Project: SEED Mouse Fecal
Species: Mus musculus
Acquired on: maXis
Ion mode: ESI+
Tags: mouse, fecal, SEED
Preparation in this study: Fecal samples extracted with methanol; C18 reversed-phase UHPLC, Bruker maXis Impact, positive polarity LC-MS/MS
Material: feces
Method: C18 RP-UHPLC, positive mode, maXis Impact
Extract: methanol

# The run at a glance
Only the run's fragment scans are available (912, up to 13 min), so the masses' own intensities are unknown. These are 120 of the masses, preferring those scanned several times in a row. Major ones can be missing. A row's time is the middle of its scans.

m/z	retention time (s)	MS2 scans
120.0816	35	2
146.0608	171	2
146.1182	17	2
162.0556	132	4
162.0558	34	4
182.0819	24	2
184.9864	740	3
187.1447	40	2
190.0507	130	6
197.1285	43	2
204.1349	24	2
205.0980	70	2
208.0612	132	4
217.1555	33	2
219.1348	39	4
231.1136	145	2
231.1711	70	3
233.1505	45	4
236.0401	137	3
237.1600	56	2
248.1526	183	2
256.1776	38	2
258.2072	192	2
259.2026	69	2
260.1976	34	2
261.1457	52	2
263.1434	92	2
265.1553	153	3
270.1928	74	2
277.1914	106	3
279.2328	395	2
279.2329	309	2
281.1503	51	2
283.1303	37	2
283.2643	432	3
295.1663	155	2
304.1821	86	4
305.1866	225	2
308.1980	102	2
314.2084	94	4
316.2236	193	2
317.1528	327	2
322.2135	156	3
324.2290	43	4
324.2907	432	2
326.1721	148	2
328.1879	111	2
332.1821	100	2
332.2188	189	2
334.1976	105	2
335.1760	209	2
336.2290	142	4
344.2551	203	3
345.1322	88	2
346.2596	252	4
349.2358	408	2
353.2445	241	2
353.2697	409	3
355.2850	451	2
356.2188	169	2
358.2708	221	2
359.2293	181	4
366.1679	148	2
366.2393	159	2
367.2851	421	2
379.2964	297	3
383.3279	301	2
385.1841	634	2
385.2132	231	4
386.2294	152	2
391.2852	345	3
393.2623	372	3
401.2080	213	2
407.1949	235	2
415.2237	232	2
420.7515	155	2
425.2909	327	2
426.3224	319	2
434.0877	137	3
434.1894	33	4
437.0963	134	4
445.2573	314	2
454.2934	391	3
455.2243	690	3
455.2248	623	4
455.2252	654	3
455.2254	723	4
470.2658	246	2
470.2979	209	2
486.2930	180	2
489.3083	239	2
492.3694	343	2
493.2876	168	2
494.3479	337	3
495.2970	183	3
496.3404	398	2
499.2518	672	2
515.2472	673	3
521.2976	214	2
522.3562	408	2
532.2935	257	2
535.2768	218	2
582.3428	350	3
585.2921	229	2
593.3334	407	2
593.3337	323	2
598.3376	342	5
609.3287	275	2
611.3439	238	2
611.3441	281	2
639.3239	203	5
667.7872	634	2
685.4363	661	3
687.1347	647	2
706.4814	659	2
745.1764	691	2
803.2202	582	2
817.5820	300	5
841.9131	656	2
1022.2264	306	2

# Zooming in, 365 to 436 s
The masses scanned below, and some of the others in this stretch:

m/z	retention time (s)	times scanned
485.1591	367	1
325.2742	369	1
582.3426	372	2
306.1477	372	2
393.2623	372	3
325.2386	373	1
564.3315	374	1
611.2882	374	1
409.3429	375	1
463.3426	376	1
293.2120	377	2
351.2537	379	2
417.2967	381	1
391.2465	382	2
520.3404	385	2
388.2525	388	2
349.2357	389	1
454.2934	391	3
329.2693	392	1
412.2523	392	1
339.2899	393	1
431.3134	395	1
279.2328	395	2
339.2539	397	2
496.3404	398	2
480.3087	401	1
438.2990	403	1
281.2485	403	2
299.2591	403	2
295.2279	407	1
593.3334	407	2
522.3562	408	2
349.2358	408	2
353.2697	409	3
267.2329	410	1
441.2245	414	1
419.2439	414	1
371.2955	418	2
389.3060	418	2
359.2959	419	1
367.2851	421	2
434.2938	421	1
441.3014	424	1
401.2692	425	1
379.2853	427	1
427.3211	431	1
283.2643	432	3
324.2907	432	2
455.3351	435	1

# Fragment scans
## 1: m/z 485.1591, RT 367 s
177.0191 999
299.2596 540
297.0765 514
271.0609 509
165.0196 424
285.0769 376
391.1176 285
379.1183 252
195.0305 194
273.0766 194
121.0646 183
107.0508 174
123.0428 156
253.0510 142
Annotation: Fragments: 297.0765 C17H13O5+, 177.0191 C9H5O4+. Likely formula C29H24O7 ([M+H]+, ion C29H25O7+).

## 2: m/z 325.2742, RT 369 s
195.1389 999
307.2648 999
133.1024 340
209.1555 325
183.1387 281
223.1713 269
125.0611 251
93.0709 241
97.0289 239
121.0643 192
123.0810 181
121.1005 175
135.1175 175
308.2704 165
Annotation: Tentative composition C20H37O3+.

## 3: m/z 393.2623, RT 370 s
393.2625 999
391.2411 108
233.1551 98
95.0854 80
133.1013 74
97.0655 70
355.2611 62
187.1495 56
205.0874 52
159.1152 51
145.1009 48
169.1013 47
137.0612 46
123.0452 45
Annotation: Tentative composition C21H38NaO5+. A better scan would help confirm this.

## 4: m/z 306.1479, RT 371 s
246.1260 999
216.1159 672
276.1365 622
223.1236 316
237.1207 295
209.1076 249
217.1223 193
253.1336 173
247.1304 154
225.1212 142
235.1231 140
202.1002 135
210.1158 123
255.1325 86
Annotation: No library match. Formula candidates: C13H25NO5P+, score 0.25.

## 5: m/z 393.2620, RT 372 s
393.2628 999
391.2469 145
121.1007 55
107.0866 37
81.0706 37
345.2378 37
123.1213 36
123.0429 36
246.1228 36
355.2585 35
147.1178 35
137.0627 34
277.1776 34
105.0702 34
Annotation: Tentative composition C21H38NaO5+. A better scan would help confirm this.

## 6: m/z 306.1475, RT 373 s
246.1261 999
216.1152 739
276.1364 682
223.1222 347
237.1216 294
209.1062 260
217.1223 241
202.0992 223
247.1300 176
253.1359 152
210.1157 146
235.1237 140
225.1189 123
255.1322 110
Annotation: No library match. Formula candidates: C13H25NO5P+, score 0.32. Neutral losses: C2H4O2 to 246.1261.

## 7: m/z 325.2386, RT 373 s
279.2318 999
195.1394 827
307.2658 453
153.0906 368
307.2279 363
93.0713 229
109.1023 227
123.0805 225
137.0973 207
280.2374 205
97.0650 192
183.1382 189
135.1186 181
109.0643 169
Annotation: Ion formula C19H33O4+; adduct and structure open.

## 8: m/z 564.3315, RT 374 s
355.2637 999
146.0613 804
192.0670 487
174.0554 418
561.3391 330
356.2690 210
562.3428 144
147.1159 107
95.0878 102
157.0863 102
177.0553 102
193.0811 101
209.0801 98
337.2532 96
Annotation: Likely formula C34H45NO6 ([M+H]+, ion C34H46NO6+). Class: Steroids and steroid derivatives.
Possible structures for C34H45NO6 [M+H]+ (probability):
- CC(CCC(=O)O)C1CCC2C3C(=O)CC4CC(OC(=O)CC5C(=O)Nc6ccccc65)CCC4(C)C3CCC12C (in silico), p=19%
- none of these, p=81%

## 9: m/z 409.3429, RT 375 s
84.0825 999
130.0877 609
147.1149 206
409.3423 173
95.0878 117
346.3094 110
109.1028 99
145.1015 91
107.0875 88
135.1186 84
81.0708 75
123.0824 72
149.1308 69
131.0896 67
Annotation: Ion formula C24H45N2O3+; adduct and structure open. A better scan would help confirm this. Much of the strong signal is not assigned to this ion.

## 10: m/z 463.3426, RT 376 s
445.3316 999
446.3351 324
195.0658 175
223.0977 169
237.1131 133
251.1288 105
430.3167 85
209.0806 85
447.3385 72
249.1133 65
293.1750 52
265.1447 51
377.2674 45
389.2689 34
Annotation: Fragment formulas: 445.3316 C28H45O4+, 223.0977 C12H15O4+, 195.0658 C10H11O4+. Tentative composition C28H47O5+.

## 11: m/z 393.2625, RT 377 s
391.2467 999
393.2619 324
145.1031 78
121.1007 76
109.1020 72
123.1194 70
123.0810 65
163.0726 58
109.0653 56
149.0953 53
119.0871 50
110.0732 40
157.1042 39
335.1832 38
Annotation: Tentative composition C21H38NaO5+. A better scan would help confirm this.

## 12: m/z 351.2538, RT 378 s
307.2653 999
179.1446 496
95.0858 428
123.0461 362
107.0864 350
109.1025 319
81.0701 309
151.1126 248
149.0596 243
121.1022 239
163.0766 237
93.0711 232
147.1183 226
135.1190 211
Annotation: Fragment formulas: 307.2653 C20H35O2+, 179.1446 C12H19O+. Likely formula C21H34O4 ([M+H]+, ion C21H35O4+).

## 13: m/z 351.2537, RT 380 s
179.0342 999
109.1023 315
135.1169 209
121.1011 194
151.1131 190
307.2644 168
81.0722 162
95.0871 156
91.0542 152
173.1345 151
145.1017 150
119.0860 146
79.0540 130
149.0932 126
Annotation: Ion formula C21H35O4+; adduct and structure open. A better scan would help confirm this.

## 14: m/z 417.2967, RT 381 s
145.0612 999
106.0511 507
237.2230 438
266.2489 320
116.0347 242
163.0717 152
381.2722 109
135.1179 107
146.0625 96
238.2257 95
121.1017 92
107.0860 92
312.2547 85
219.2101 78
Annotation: Likely formula C21H40N2O6 ([M+H]+, ion C21H41N2O6+). Class: Carboxylic acids and derivatives.
Possible structures for C21H40N2O6 [M+H]+ (probability):
- CCCCCCCCCCCCCC(O)CC(=O)NCC(=O)NC(CO)C(=O)O (in silico), p=13%
- CC(C)CCCCCCCCCCC(O)CC(=O)NCC(=O)NC(CO)C(=O)O (in silico), p=7%
- none of these, p=80%

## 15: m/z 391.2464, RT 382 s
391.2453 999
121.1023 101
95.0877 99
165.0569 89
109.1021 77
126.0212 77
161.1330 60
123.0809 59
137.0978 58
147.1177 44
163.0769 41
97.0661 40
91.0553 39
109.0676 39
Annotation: Likely formula C21H36O5 ([M+Na]+, ion C21H36NaO5+). A better scan would help confirm this.
Possible structures for C21H36O5 [M+Na]+ (probability):
- Beta-Cortol, CC12CCC(O)CC1CCC1C2C(O)CC2(C)C1CCC2(O)C(O)CO, p=12%
- COC(=O)C=C(C)CCC1(O)C(C)CCC2C(C)(C)C(O)C(O)CC21C, p=4%
- none of these, p=84%

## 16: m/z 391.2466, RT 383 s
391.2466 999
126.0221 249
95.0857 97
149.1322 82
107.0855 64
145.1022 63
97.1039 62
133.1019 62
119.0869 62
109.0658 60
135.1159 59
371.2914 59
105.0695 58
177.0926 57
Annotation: Tentative composition C21H36NaO5+.

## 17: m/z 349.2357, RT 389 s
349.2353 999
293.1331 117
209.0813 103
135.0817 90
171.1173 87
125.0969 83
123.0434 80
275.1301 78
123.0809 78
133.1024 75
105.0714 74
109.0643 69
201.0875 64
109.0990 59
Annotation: Ion formula C19H34NaO4+; adduct and structure open. Another ion of the same compound would help confirm this.

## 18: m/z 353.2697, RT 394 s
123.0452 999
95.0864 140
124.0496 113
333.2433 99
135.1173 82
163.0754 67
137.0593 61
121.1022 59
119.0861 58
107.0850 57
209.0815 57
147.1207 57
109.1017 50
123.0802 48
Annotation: Tentative composition C21H37O4+.

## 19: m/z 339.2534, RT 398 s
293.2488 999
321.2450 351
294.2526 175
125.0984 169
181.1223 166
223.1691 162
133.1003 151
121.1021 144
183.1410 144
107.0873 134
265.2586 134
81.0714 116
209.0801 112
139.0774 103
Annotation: Fragment formulas: 321.2450 C20H33O3+, 293.2488 C19H33O2+. Ion formula C20H35O4+; adduct and structure open.

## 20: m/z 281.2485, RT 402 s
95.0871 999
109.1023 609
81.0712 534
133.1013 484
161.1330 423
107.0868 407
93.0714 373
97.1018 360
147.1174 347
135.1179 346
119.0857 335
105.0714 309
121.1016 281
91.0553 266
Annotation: Ion formula C18H33O2+; adduct and structure open.

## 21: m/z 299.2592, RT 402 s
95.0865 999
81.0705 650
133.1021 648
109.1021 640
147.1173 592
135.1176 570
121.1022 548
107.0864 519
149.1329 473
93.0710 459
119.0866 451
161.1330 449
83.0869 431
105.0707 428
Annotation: A weak lead: FA 18:1;O, C18H34O3, [M+H]+.

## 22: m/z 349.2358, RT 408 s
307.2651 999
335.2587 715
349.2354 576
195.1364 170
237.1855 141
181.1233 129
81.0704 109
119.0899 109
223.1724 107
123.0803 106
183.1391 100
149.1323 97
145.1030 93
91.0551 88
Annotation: Tentative composition C19H34NaO4+. Another ion of the same compound would help confirm this. Much of the strong signal is not assigned to this ion.

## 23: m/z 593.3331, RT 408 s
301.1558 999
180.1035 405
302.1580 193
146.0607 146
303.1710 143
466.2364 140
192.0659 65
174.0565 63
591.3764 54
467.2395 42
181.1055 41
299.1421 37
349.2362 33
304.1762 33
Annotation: [M+H]+ of C33H44N4O6; best candidate, uncertain: Urobilinogen, CCC1=C(C)C(Cc2[nH]c(Cc3[nH]c(CC4NC(=O)C(C)=C4CC)c(C)c3CCC(=O)O)c(CCC(=O)O)c2C)NC1=O. Class: Tetrapyrroles and derivatives.
Possible structures for C33H44N4O6 [M+H]+ (probability):
- Urobilinogen, CCC1=C(C)C(Cc2[nH]c(Cc3[nH]c(CC4NC(=O)C(C)=C4CC)c(C)c3CCC(=O)O)c(CCC(=O)O)c2C)NC1=O, p=57%
- none of these, p=43%

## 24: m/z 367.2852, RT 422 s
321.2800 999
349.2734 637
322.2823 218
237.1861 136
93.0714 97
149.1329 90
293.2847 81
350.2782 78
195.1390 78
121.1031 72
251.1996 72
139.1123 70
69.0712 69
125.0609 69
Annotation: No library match. No confident formula. Neutral losses: CH2O2 to 321.2800. Small ions: 149.1329 C11H17+, 125.0609 C7H9O2+.

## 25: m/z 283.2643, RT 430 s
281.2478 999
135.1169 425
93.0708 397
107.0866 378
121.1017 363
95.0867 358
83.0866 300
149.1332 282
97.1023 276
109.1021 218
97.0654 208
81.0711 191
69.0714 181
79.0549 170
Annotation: Tentative composition C18H35O2+.

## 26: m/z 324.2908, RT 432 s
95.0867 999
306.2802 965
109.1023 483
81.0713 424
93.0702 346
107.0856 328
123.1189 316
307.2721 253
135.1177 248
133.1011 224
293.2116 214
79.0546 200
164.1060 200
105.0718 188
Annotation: Assigned ions: 306.2802 C20H36NO+, 109.1023 C8H13+, 95.0867 C7H11+, 93.0702 C7H9+. Likely formula C20H37NO2 ([M+H]+, ion C20H38NO2+).

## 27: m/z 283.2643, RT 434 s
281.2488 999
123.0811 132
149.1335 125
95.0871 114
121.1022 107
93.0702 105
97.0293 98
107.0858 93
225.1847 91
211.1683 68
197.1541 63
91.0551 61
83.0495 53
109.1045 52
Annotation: Ion formula C18H35O2+; adduct and structure open.

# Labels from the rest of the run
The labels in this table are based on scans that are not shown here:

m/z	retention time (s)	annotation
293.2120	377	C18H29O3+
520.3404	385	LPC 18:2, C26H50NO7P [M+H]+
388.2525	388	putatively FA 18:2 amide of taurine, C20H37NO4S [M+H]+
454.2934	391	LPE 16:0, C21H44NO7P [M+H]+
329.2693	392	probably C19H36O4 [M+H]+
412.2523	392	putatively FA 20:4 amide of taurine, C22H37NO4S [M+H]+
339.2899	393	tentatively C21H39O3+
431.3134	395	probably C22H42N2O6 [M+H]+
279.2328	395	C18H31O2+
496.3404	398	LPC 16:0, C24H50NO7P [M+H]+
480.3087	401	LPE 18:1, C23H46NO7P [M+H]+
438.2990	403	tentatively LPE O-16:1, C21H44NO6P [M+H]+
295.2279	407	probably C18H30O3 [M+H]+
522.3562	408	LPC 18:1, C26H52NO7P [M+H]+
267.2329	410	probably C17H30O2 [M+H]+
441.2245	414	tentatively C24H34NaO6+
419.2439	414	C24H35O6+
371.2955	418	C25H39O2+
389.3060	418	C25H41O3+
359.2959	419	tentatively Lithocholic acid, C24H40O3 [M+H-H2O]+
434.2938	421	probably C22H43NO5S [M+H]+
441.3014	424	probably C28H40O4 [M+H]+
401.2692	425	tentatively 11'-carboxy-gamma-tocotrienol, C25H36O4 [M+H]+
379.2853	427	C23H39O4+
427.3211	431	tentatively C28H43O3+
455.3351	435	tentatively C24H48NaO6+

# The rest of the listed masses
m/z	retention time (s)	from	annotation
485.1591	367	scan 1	probably C29H24O7 [M+H]+
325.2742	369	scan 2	tentatively C20H37O3+
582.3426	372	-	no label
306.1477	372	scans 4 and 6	no label
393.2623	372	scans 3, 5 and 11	tentatively C21H38NaO5+
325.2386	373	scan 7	probably C19H33O4+
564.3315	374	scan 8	probably C34H45NO6 [M+H]+
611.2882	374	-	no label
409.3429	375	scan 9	probably C24H45N2O3+ (the spectrum may be mixed)
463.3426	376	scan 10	tentatively C28H47O5+
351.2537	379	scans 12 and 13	probably C21H34O4 [M+H]+
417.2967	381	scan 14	probably C21H40N2O6 [M+H]+
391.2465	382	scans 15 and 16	probably C21H36O5 [M+Na]+
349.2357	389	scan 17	probably C19H34NaO4+
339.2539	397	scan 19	probably C20H35O4+
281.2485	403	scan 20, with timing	probably [M+H-H2O]+ of the molecule that gives 299.2591 (tentatively FA 18:1;O)
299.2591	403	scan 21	tentatively FA 18:1;O, C18H34O3 [M+H]+
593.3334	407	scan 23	tentatively Urobilinogen, C33H44N4O6 [M+H]+
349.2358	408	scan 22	tentatively C19H34NaO4+ (the spectrum may be mixed)
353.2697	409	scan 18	tentatively C21H37O4+
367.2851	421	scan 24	no label
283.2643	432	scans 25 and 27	tentatively C18H35O2+
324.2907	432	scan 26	probably C20H37NO2 [M+H]+

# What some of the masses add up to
- At 403 s, 2 masses probably come from one molecule, tentatively FA 18:1;O (C18H34O3): 299.2591 [M+H]+ and 281.2485 [M+H-H2O]+.